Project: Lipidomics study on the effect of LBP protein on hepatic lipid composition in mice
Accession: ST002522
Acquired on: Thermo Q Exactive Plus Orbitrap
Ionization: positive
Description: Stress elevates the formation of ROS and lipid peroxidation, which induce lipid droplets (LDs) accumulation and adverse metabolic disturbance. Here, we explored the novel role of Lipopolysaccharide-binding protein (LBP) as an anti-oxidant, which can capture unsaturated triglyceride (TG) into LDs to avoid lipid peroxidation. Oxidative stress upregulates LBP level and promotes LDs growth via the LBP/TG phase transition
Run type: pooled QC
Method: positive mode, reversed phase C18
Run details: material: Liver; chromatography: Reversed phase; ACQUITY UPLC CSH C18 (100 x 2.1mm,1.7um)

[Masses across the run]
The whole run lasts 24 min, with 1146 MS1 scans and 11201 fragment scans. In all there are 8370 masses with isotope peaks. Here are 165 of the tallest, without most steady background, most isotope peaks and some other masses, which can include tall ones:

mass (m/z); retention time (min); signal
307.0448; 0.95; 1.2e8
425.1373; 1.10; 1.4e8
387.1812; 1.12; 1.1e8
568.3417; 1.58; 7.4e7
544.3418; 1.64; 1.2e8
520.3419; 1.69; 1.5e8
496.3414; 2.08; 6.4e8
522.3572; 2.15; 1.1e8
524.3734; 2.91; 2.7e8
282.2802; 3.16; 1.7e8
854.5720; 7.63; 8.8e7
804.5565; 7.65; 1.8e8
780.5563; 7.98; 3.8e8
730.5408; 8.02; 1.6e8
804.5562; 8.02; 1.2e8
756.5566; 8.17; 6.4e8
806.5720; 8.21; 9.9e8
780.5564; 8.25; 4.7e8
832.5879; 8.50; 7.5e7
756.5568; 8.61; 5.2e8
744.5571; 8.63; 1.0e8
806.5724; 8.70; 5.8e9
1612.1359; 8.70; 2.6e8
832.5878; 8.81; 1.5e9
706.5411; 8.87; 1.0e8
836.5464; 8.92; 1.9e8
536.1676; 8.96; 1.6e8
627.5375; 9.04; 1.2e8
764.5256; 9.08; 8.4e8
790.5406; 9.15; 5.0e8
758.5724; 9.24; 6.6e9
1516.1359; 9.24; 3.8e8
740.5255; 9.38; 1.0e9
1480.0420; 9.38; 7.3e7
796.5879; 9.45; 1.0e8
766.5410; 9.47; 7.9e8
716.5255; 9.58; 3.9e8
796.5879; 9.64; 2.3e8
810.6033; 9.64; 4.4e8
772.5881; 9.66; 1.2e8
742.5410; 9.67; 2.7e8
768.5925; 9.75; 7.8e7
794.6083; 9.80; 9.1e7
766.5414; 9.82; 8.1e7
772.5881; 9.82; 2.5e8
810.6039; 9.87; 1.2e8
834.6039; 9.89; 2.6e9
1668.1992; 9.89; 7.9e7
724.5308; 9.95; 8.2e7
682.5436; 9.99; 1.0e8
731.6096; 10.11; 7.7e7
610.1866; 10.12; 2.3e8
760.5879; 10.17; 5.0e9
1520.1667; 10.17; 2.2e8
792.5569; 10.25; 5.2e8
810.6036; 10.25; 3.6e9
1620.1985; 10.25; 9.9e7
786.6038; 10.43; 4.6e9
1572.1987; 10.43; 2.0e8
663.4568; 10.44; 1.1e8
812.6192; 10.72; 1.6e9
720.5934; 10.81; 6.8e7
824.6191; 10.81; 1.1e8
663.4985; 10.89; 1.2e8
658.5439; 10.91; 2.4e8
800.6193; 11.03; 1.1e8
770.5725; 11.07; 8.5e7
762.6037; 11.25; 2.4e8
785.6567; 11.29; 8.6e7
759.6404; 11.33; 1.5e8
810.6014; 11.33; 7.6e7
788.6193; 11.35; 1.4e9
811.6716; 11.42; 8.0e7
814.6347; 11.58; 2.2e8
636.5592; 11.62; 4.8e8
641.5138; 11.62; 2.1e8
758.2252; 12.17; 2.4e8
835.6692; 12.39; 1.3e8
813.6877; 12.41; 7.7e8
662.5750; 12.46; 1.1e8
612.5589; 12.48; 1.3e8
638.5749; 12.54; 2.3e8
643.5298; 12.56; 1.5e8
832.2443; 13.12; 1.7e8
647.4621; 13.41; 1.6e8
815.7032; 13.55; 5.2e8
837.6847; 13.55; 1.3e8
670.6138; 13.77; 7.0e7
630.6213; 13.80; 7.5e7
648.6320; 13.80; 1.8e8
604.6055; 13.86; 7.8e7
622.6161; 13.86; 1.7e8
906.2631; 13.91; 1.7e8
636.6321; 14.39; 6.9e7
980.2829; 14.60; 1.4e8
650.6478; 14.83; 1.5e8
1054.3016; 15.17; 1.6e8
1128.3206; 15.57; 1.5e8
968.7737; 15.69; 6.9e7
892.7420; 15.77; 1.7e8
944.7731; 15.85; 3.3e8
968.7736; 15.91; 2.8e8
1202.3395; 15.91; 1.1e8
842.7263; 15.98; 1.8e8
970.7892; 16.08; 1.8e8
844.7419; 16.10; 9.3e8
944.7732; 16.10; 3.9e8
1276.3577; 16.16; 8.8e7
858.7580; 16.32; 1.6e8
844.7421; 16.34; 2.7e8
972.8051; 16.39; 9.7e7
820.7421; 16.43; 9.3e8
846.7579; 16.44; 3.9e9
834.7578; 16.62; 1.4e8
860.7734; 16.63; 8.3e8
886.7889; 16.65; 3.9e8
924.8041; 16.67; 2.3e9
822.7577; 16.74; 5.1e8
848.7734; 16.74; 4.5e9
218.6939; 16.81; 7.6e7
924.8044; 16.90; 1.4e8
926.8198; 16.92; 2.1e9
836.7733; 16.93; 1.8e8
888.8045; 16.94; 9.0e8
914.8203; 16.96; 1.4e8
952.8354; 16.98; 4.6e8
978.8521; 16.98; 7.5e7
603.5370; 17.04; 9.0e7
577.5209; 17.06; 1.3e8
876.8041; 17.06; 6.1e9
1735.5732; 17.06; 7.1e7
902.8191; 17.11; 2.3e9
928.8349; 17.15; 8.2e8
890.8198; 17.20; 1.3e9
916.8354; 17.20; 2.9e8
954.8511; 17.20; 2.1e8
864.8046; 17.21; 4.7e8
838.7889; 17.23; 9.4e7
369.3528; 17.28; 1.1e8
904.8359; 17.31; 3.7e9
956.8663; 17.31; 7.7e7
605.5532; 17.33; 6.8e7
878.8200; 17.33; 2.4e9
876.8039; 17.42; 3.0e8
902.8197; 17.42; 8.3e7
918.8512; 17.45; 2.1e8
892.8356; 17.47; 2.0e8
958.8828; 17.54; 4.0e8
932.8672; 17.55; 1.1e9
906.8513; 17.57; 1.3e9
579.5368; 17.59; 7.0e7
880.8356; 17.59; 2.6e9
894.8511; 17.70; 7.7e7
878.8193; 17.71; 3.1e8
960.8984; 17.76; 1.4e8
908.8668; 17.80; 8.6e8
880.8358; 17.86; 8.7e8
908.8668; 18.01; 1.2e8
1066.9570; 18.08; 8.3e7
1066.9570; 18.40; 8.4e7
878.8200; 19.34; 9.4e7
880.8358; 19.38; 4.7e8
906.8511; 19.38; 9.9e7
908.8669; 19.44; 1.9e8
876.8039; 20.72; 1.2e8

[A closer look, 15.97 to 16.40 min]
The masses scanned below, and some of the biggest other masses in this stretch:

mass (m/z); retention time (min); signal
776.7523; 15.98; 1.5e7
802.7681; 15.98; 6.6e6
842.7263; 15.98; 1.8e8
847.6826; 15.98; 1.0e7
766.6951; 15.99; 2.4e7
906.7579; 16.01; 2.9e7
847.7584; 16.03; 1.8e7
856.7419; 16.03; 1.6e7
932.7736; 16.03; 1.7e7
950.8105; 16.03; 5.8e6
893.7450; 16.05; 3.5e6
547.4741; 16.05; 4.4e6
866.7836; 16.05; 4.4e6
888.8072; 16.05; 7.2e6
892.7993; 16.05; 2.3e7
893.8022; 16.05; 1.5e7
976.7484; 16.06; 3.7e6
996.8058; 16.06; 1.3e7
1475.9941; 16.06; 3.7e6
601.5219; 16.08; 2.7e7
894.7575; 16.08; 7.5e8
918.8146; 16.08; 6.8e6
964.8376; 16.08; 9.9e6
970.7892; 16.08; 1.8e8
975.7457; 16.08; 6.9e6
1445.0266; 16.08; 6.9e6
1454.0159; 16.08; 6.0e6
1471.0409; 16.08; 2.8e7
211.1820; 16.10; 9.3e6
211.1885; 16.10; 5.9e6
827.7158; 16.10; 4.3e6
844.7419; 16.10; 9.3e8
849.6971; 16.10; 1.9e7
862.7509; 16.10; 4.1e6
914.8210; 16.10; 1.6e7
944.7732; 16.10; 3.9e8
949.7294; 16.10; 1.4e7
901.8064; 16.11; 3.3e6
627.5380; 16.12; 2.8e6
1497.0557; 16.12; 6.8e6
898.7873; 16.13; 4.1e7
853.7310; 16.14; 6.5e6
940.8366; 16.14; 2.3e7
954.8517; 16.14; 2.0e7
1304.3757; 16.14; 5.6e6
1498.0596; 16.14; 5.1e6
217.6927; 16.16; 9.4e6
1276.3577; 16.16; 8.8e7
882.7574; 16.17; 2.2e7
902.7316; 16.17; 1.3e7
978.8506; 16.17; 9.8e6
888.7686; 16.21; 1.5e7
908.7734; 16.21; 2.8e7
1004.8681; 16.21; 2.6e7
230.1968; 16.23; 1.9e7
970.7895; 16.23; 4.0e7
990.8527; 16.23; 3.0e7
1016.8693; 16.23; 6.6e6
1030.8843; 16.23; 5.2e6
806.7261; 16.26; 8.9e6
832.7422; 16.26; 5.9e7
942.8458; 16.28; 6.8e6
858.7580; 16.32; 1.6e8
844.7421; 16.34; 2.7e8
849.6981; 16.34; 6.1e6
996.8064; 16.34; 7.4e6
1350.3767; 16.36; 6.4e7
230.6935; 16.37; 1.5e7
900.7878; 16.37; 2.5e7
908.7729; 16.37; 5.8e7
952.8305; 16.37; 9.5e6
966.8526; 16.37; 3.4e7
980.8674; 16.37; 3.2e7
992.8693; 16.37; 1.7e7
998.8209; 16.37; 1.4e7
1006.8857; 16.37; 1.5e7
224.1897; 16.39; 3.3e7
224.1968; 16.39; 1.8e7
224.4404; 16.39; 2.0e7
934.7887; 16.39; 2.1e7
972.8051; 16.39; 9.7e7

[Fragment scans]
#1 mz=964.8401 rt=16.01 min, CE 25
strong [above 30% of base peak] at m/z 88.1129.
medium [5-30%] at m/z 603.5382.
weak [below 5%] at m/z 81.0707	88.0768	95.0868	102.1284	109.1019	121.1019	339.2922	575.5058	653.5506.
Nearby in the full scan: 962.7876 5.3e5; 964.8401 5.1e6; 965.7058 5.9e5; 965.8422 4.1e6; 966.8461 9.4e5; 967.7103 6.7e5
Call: Ion formula probably C62H110NO6+. This scan alone may not settle the call. Estimated probability 0.71.
Peaks: 88.1129 = C5H14N+; 603.5382 = C39H71O4+

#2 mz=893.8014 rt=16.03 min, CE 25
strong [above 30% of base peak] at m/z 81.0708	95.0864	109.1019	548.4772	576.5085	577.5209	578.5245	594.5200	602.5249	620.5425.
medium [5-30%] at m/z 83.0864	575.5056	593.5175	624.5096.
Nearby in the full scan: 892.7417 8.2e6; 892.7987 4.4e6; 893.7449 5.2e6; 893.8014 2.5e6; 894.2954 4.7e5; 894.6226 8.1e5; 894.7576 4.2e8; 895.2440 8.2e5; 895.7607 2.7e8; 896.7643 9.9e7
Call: The ion is C55H106NO7+. What was isolated is the M+1 isotope of that ion. The spectrum may be mixed.

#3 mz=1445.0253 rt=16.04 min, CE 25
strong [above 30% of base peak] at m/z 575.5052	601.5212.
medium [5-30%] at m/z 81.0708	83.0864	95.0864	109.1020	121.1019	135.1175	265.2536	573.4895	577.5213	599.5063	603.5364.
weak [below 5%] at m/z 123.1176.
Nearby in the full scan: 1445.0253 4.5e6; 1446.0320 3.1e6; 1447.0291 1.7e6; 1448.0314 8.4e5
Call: Ion formula probably C79H148NO17P2+. Much of the strong signal is not assigned to this ion.

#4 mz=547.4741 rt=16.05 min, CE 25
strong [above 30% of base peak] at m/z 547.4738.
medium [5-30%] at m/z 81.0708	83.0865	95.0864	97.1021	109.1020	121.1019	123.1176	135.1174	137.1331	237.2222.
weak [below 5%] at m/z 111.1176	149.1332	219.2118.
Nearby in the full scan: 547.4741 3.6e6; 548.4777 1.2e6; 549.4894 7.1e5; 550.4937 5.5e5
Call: The ion is C35H63O4+. Estimated probability 0.99. Class: Glycerolipids.
Peaks: 81.0708 = C6H9+; 83.0865 = C6H11+; 95.0864 = C7H11+; 97.1021 = C7H13+; 109.1020 = C8H13+; 111.1176 = C8H15+; 121.1019 = C9H13+; 123.1176 = C9H15+; 135.1174 = C10H15+; 137.1331 = C10H17+; 149.1332 = C11H17+; 219.2118 = C16H27+; 237.2222 = C16H29O+; 547.4738 = C35H63O4+ (precursor)

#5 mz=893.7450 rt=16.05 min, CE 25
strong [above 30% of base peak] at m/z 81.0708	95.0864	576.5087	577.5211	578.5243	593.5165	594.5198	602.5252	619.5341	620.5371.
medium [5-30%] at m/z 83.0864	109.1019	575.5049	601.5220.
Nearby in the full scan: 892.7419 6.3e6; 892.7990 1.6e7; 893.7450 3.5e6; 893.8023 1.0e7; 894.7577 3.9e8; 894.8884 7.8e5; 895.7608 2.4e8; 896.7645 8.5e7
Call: Ion formula probably C57H98NO6+. What was isolated is the M+1 isotope of that ion. The spectrum may be mixed.

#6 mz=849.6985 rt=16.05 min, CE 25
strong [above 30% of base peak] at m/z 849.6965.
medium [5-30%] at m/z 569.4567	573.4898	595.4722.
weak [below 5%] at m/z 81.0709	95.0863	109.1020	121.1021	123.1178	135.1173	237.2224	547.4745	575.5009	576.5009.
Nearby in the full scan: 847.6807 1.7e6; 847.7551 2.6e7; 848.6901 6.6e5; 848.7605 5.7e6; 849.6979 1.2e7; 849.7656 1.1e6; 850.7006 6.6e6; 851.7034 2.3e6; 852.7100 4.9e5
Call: Ion formula probably C53H94NaO6+.
Peaks: 81.0709 = C6H9+; 95.0863 = C7H11+; 109.1020 = C8H13+; 121.1021 = C9H13+; 123.1178 = C9H15+; 135.1173 = C10H15+; 237.2224 = C16H29O+; 569.4567 = C35H62NaO4+; 595.4722 = C37H64NaO4+; 849.6965 = C53H94NaO6+ (precursor)

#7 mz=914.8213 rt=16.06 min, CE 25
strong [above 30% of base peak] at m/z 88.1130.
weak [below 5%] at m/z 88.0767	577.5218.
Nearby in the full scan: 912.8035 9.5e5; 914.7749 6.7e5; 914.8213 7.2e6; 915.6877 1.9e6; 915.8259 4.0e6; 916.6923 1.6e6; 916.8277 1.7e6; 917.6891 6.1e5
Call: Ion formula probably C58H108NO6+. Estimated probability 0.82.
Peaks: 88.1130 = C5H14N+; 577.5218 = C37H69O4+

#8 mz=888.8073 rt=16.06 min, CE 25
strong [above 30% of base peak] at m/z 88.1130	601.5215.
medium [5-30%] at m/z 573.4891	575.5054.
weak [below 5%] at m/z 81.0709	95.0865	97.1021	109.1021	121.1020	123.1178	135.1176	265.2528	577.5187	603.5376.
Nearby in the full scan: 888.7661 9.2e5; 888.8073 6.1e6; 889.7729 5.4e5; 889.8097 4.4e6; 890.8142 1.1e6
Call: The ion is C56H106NO6+. Estimated probability 0.97. Class: Glycerolipids.
Peaks: 575.5054 = C37H67O4+; 601.5215 = C39H69O4+

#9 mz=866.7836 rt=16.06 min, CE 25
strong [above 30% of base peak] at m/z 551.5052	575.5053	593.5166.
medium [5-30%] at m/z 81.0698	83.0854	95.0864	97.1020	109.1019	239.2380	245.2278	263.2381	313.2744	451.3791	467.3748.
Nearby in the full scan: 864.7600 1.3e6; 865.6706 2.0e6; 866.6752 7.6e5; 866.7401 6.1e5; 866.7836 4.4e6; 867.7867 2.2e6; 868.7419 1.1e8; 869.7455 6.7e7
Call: The ion is C53H104NO7+. Estimated probability 0.96. Class: Glycerolipids.
Peaks: 81.0698 = C6H9+; 83.0854 = C6H11+; 95.0864 = C7H11+; 97.1020 = C7H13+; 109.1019 = C8H13+; 239.2380 = C16H31O+; 245.2278 = C18H29+; 263.2381 = C18H31O+; 467.3748 = C28H51O5+; 593.5166 = C37H69O5+

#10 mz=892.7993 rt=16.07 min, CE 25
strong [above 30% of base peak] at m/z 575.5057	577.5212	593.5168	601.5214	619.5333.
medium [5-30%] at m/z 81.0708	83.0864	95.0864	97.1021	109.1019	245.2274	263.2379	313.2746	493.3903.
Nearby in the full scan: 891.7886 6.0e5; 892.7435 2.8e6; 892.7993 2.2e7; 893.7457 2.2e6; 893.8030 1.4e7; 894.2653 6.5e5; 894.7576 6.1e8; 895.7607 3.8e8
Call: The ion is C55H106NO7+. Estimated probability 0.97. Class: Glycerolipids.
Peaks: 81.0708 = C6H9+; 83.0864 = C6H11+; 95.0864 = C7H11+; 97.1021 = C7H13+; 109.1019 = C8H13+; 245.2274 = C18H29+; 263.2379 = C18H31O+; 575.5057 = C37H67O4+; 577.5212 = C37H69O4+; 593.5168 = C37H69O5+; 619.5333 = C39H71O5+

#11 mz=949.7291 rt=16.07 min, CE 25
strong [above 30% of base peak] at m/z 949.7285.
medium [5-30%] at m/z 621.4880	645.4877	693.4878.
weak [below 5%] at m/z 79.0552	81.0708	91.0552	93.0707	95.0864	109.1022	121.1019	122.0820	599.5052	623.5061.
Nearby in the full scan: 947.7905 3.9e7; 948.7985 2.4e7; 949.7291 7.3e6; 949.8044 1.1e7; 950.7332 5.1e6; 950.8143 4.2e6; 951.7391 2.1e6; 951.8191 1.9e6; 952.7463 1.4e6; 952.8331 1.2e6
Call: Ion formula probably C61H98NaO6+.
Peaks: 79.0552 = C6H7+; 81.0708 = C6H9+; 91.0552 = C7H7+; 93.0707 = C7H9+; 95.0864 = C7H11+; 109.1022 = C8H13+; 121.1019 = C9H13+; 599.5052 = C37H68NaO4+; 621.4880 = C39H66NaO4+; 645.4877 = C41H66NaO4+; 693.4878 = C45H66NaO4+; 949.7285 = C61H98NaO6+ (precursor)

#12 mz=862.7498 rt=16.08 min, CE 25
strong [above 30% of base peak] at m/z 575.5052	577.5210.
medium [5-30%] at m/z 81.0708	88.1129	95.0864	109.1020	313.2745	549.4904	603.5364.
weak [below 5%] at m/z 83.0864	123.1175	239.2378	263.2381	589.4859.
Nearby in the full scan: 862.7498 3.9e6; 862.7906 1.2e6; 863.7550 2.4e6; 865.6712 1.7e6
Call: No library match. No formula scored well. Small ions: 109.1020 C8H13+, 95.0864 C7H11+, 88.1129 C5H14N+, 81.0708 C6H9+.

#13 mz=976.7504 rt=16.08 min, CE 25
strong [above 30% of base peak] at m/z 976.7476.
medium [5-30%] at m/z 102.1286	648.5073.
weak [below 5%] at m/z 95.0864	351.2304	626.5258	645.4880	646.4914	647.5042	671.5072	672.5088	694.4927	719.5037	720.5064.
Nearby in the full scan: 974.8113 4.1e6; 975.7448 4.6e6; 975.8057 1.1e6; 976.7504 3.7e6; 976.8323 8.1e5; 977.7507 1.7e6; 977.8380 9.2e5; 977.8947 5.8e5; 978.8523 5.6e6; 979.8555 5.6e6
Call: The ion is C63H100NaO6+. What was isolated is the M+1 isotope of that ion.

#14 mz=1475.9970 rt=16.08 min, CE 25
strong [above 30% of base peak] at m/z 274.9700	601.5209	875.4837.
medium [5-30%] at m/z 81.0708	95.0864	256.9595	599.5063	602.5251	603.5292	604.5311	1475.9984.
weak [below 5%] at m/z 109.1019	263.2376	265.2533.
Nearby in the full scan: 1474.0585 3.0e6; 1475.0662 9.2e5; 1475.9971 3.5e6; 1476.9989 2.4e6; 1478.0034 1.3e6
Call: Ion formula probably C81H146NaO17P2+. Much of the strong signal is not assigned to this ion.

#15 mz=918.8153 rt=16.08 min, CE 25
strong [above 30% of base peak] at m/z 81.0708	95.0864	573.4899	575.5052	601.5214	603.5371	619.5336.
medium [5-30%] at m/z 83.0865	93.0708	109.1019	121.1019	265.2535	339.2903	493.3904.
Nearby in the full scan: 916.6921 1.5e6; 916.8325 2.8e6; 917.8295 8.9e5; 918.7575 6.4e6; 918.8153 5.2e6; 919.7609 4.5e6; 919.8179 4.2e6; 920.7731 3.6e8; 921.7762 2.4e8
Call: C57H108NO7+; most likely C57H104O7 as [M+NH4]+. No structure assigned. Estimated probability 0.89. Class: Glycerolipids. The spectrum may be mixed.
Peaks: 81.0708 = C6H9+; 83.0865 = C6H11+; 93.0708 = C7H9+; 95.0864 = C7H11+; 109.1019 = C8H13+; 121.1019 = C9H13+; 573.4899 = C37H65O4+; 601.5214 = C39H69O4+; 603.5371 = C39H71O4+; 619.5336 = C39H71O5+

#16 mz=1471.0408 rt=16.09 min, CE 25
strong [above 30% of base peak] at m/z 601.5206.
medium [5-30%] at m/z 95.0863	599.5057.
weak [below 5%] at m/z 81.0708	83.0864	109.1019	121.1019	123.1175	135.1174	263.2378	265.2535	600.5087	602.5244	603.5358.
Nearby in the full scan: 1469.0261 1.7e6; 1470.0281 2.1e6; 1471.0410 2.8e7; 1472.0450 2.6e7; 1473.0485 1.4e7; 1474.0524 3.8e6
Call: Appears at about the same time as scan 14, and together they fit one molecule, C81H146O17P2, as [M+Na]+ there and [M+NH4]+ here. That would make the ion C81H150NO17P2+.

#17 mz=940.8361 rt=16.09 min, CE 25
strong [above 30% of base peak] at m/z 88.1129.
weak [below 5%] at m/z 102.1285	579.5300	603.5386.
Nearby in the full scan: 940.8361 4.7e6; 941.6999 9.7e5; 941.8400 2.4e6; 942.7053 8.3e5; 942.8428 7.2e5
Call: Ion formula probably C60H110NO6+. Estimated probability 0.82.

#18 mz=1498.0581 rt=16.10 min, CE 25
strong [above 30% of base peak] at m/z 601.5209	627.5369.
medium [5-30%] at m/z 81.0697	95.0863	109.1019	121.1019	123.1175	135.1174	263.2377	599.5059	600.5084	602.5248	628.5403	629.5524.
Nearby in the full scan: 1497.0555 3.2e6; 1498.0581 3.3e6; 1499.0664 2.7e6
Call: Ion formula probably C83H152NO17P2+. What was isolated is the M+1 isotope of that ion.

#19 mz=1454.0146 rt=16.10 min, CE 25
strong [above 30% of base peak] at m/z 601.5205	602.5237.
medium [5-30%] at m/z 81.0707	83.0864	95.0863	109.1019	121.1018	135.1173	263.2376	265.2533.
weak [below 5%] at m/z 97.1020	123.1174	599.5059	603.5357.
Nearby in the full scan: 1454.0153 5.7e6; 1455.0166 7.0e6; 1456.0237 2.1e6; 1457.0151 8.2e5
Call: Elutes with scan 14, and together they fit one molecule, C81H146O17P2, as [M+Na]+ there and [M+H]+ here. So this ion is probably C81H147O17P2+.

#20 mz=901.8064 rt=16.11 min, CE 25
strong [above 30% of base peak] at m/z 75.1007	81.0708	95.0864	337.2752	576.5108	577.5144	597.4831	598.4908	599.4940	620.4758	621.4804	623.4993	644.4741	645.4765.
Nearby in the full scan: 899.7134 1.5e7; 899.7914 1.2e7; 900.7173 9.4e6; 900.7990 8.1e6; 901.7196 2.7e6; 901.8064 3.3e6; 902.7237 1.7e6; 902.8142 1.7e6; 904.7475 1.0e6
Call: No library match. No formula scored well. Small ions: 95.0864 C7H11+, 81.0708 C6H9+.

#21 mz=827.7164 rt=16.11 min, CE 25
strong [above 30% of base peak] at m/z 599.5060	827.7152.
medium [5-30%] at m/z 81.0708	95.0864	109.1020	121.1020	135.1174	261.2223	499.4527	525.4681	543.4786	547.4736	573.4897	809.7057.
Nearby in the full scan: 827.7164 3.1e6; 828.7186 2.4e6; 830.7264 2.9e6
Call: Elutes with scan 6, and together they fit one molecule, C53H94O6, as [M+Na]+ there and [M+H]+ here. That would make the ion C53H95O6+.
Peaks: 81.0708 = C6H9+; 95.0864 = C7H11+; 109.1020 = C8H13+; 121.1020 = C9H13+; 135.1174 = C10H15+; 261.2223 = C18H29O+; 499.4527 = C34H59O2+; 599.5060 = C39H67O4+; 809.7057 = C53H93O5+ (H2O lost); 827.7152 = C53H95O6+ (precursor)

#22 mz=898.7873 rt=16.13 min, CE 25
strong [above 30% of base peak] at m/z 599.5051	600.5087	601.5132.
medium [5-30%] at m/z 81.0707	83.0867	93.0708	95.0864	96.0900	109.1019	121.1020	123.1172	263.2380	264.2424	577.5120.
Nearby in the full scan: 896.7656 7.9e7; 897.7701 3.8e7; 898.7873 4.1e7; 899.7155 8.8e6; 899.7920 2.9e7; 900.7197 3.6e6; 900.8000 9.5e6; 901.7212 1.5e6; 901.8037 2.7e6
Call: Ion formula probably C57H104NO6+. Estimated probability 0.78. Class: Glycerolipids. This scan alone may not settle the call.
Peaks: 81.0707 = C6H9+; 83.0867 = C6H11+; 93.0708 = C7H9+; 95.0864 = C7H11+; 109.1019 = C8H13+; 121.1020 = C9H13+; 123.1172 = C9H15+; 263.2380 = C18H31O+; 601.5132 = C38H67NO4+•

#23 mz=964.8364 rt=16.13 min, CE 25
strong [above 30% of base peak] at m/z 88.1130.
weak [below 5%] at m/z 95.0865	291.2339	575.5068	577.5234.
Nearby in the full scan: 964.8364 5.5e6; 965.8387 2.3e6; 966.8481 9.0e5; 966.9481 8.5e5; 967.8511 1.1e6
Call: Ion formula probably C62H110NO6+. This scan alone may not settle the call. Estimated probability 0.71.
Peaks: 88.1130 = C5H14N+

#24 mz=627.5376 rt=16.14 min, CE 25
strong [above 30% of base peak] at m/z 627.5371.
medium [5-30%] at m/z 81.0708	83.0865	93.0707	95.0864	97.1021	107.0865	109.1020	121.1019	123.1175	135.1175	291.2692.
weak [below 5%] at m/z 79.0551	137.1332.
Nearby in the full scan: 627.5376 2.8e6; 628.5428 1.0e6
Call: C41H71O4+; most likely C41H72O5 as [M+H-H2O]+. No structure assigned. Estimated probability 0.84. Class: Glycerolipids.
Peaks: 79.0551 = C6H7+; 81.0708 = C6H9+; 83.0865 = C6H11+; 93.0707 = C7H9+; 95.0864 = C7H11+; 97.1021 = C7H13+; 107.0865 = C8H11+; 109.1020 = C8H13+; 121.1019 = C9H13+; 123.1175 = C9H15+; 135.1175 = C10H15+; 137.1332 = C10H17+; 627.5371 = C41H71O4+ (precursor)

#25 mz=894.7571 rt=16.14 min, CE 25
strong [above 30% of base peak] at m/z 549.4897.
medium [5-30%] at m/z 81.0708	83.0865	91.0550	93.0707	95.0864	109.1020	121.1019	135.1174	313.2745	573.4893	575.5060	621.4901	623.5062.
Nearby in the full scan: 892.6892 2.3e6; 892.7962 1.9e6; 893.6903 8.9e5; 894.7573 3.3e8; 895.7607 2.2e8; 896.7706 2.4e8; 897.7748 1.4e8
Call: Lipid: TG 54:7 (C57H96O6, [M+NH4]+). Only the total of carbons and double bonds is known.
Peaks: 81.0708 = C6H9+; 83.0865 = C6H11+; 91.0550 = C7H7+; 93.0707 = C7H9+; 95.0864 = C7H11+; 109.1020 = C8H13+; 121.1019 = C9H13+; 135.1174 = C10H15+; 549.4897 = C35H65O4+; 575.5060 = C37H67O4+; 621.4901 = C41H65O4+; 623.5062 = C41H67O4+

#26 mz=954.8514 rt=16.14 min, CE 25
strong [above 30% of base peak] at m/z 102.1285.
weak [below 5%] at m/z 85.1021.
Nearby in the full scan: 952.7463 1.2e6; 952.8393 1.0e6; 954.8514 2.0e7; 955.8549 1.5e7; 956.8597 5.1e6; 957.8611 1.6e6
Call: Ion formula probably C61H112NO6+. Estimated probability 0.77.

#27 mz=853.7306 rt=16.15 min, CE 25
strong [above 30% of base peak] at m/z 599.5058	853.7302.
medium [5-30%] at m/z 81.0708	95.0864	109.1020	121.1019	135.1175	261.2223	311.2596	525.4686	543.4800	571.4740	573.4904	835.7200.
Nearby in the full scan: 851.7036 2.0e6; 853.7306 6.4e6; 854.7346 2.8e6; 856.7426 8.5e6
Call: C55H97O6+; most likely C55H96O6 as [M+H]+. No structure assigned. Estimated probability 0.85.
Peaks: 81.0708 = C6H9+; 95.0864 = C7H11+; 109.1020 = C8H13+; 121.1019 = C9H13+; 135.1175 = C10H15+; 261.2223 = C18H29O+; 311.2596 = C19H35O3+; 525.4686 = C36H61O2+; 543.4800 = C36H63O3+; 573.4904 = C37H65O4+; 599.5058 = C39H67O4+; 853.7302 = C55H97O6+ (precursor)

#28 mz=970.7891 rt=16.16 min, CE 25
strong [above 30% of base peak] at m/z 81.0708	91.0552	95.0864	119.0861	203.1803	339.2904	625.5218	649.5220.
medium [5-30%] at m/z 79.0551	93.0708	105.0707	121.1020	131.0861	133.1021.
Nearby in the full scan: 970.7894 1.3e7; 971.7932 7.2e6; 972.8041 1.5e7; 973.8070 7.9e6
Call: Lipid: TG 60:11 (C63H100O6, [M+NH4]+).
Peaks: 79.0551 = C6H7+; 81.0708 = C6H9+; 91.0552 = C7H7+; 93.0708 = C7H9+; 95.0864 = C7H11+; 105.0707 = C8H9+; 119.0861 = C9H11+; 121.1020 = C9H13+; 131.0861 = C10H11+; 133.1021 = C10H13+; 203.1803 = C15H23+; 625.5218 = C41H69O4+; 649.5220 = C43H69O4+

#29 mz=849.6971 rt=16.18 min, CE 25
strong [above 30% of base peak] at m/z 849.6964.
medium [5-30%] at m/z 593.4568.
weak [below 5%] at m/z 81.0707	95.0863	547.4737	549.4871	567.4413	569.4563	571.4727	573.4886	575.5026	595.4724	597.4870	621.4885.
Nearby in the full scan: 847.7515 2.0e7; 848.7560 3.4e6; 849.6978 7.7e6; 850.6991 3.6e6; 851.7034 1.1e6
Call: Comes out with scan 21, and the two masses fit one molecule, C53H94O6, as [M+H]+ there and [M+Na]+ here. The ion is then C53H94NaO6+.
Peaks: 81.0707 = C6H9+; 95.0863 = C7H11+; 547.4737 = C33H64NaO4+; 567.4413 = C35H60NaO4+; 569.4563 = C35H62NaO4+; 571.4727 = C35H64NaO4+; 573.4886 = C35H66NaO4+; 593.4568 = C37H62NaO4+; 595.4724 = C37H64NaO4+; 621.4885 = C39H66NaO4+; 849.6964 = C53H94NaO6+ (precursor)

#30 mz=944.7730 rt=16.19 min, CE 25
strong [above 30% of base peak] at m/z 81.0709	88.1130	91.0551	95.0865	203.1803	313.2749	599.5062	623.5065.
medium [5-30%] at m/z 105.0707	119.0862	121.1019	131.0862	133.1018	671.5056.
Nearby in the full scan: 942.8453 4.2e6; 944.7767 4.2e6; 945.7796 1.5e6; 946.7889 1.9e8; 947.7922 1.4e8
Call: The ion is C61H102NO6+. Estimated probability 0.99. Class: Glycerolipids.
Peaks: 81.0709 = C6H9+; 91.0551 = C7H7+; 95.0865 = C7H11+; 105.0707 = C8H9+; 119.0862 = C9H11+; 121.1019 = C9H13+; 131.0862 = C10H11+; 133.1018 = C10H13+; 203.1803 = C15H23+; 313.2749 = C19H37O3+; 599.5062 = C39H67O4+; 623.5065 = C41H67O4+

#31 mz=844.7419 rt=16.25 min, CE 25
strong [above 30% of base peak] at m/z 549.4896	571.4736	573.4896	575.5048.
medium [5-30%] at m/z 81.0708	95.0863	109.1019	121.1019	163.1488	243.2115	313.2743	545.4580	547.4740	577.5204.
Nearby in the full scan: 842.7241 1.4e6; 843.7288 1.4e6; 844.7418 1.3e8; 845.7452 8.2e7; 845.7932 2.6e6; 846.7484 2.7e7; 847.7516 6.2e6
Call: Elutes with scan 21, and together they fit one molecule, C53H94O6, as [M+H]+ there and [M+NH4]+ here. Lipid: TG 50:4 (C53H94O6, [M+NH4]+). Sum composition; the individual chains are not resolved.
Peaks: 81.0708 = C6H9+; 95.0863 = C7H11+; 109.1019 = C8H13+; 121.1019 = C9H13+; 163.1488 = C12H19+

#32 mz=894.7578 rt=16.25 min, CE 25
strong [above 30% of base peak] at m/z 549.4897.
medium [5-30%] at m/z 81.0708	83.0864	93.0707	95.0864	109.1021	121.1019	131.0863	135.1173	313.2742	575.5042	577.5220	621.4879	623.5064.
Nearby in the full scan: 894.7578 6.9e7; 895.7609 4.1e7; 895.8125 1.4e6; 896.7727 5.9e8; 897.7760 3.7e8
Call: C57H100NO6+; most likely C57H96O6 as [M+NH4]+. No structure assigned. Estimated probability 0.98. Class: Glycerolipids.
Peaks: 81.0708 = C6H9+; 83.0864 = C6H11+; 93.0707 = C7H9+; 95.0864 = C7H11+; 109.1021 = C8H13+; 121.1019 = C9H13+; 131.0863 = C10H11+; 135.1173 = C10H15+; 549.4897 = C35H65O4+; 577.5220 = C37H69O4+; 623.5064 = C41H67O4+

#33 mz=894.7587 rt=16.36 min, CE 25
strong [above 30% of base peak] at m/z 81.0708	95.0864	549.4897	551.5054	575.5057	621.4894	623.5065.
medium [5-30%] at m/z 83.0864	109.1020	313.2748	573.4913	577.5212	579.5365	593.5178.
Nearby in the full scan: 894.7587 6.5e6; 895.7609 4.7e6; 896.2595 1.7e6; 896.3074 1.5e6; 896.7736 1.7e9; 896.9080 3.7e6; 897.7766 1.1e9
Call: [M+NH4]+ of TG 54:7, C57H96O6 (rule-based lipid annotation).
Peaks: 81.0708 = C6H9+; 83.0864 = C6H11+; 95.0864 = C7H11+; 109.1020 = C8H13+; 549.4897 = C35H65O4+; 551.5054 = C35H67O4+; 573.4913 = C37H65O4+; 575.5057 = C37H67O4+; 577.5212 = C37H69O4+; 593.5178 = C37H69O5+; 623.5065 = C41H67O4+

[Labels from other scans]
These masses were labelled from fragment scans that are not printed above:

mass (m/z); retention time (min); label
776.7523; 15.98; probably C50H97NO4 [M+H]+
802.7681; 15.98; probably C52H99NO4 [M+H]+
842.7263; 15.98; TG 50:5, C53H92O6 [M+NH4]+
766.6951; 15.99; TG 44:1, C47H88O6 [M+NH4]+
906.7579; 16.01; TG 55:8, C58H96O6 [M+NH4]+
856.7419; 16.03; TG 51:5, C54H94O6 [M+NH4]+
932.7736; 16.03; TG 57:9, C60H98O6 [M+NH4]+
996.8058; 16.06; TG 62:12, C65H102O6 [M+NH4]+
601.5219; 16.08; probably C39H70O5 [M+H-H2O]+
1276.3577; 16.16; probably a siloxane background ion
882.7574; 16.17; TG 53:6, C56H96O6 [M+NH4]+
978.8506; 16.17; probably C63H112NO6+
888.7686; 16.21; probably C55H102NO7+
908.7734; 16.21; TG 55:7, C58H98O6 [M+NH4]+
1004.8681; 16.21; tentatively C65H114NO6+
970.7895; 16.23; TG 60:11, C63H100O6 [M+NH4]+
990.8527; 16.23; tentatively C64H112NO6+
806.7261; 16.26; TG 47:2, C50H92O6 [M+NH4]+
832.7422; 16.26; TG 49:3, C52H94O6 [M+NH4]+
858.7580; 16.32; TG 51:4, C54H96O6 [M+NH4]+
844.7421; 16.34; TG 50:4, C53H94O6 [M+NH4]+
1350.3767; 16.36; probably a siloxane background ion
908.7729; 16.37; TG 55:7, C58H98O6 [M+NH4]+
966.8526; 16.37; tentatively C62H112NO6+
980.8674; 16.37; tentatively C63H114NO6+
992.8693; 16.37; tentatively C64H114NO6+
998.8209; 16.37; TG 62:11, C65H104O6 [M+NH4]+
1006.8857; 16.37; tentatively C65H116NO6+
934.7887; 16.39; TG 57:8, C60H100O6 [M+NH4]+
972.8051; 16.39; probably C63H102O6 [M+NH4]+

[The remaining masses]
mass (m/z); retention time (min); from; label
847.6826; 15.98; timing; probably [M+Na]+ of the molecule that gives 842.7263 (TG 50:5)
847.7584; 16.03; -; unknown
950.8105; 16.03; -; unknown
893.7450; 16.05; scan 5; perhaps an isotope peak of C57H98NO6+
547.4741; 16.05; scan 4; C35H63O4+
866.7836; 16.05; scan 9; C53H104NO7+
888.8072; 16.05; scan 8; C56H106NO6+
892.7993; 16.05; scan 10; C55H106NO7+
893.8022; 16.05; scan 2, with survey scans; probably an isotope peak of 892.7993
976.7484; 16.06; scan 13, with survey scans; probably an isotope peak of 975.7457
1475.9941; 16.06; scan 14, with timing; probably [M+Na]+ of the molecule that gives 1471.0409 (C81H146O17P2)
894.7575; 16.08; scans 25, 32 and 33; TG 54:7, C57H96O6 [M+NH4]+
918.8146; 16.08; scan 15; probably C57H104O7 [M+NH4]+ (the spectrum may be mixed)
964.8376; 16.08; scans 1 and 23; tentatively C62H110NO6+
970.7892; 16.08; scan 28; TG 60:11, C63H100O6 [M+NH4]+
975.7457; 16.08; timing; probably [M+Na]+ of the molecule that gives 970.7892 (TG 60:11)
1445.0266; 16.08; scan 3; tentatively C79H148NO17P2+ (the spectrum may be mixed)
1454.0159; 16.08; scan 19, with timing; probably [M+H]+ of the molecule that gives 1471.0409 (C81H146O17P2)
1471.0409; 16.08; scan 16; probably C81H150NO17P2+ (the spectrum may be mixed), which with 1454.0159 and 1475.9941 fits [M+NH4]+ of C81H146O17P2
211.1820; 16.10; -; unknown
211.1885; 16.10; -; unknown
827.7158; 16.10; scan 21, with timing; probably [M+H]+ of the molecule that gives 844.7419 (TG 50:4)
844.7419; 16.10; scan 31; TG 50:4, C53H94O6 [M+NH4]+
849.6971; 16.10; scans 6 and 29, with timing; probably [M+Na]+ of the molecule that gives 844.7419 (TG 50:4)
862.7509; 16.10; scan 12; unknown
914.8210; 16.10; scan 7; tentatively C58H108NO6+
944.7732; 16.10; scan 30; C61H102NO6+
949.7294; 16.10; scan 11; tentatively C61H98NaO6+
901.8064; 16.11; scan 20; unknown
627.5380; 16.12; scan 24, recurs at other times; probably C41H72O5 [M+H-H2O]+ (perhaps background, or a peak's tail)
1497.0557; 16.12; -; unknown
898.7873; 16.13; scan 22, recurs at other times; tentatively C57H104NO6+ (perhaps background, or a peak's tail)
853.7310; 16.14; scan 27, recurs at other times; probably C55H96O6 [M+H]+ (perhaps background, or a peak's tail)
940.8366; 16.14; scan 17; tentatively C60H110NO6+
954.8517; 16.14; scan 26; tentatively C61H112NO6+
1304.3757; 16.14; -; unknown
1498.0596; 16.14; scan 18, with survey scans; probably an isotope peak of 1497.0557
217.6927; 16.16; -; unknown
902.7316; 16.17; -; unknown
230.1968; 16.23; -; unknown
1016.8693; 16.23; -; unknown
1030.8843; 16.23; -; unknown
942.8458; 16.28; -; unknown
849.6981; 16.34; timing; probably [M+Na]+ of the molecule that gives 844.7421 (TG 50:4)
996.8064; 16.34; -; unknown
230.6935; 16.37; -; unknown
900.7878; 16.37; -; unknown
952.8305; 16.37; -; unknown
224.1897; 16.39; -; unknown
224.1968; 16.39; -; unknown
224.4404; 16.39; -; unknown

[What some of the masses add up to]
- At 15.98 min, 2 masses probably come from one molecule, TG 50:5 (C53H92O6): 842.7263 [M+NH4]+ and 847.6826 [M+Na]+.
- At 16.08 min, 2 masses probably come from one molecule, TG 60:11 (C63H100O6): 970.7892 [M+NH4]+ and 975.7457 [M+Na]+.
- At 16.08 min, 3 masses probably come from one molecule, C81H146O17P2: 1471.0409 [M+NH4]+, 1454.0159 [M+H]+ and 1475.9941 [M+Na]+.
- At 16.10 min, 3 masses probably come from one molecule, TG 50:4 (C53H94O6): 844.7419 [M+NH4]+, 827.7158 [M+H]+ and 849.6971 [M+Na]+.
- At 16.34 min, 2 masses probably come from one molecule, TG 50:4 (C53H94O6): 844.7421 [M+NH4]+ and 849.6981 [M+Na]+.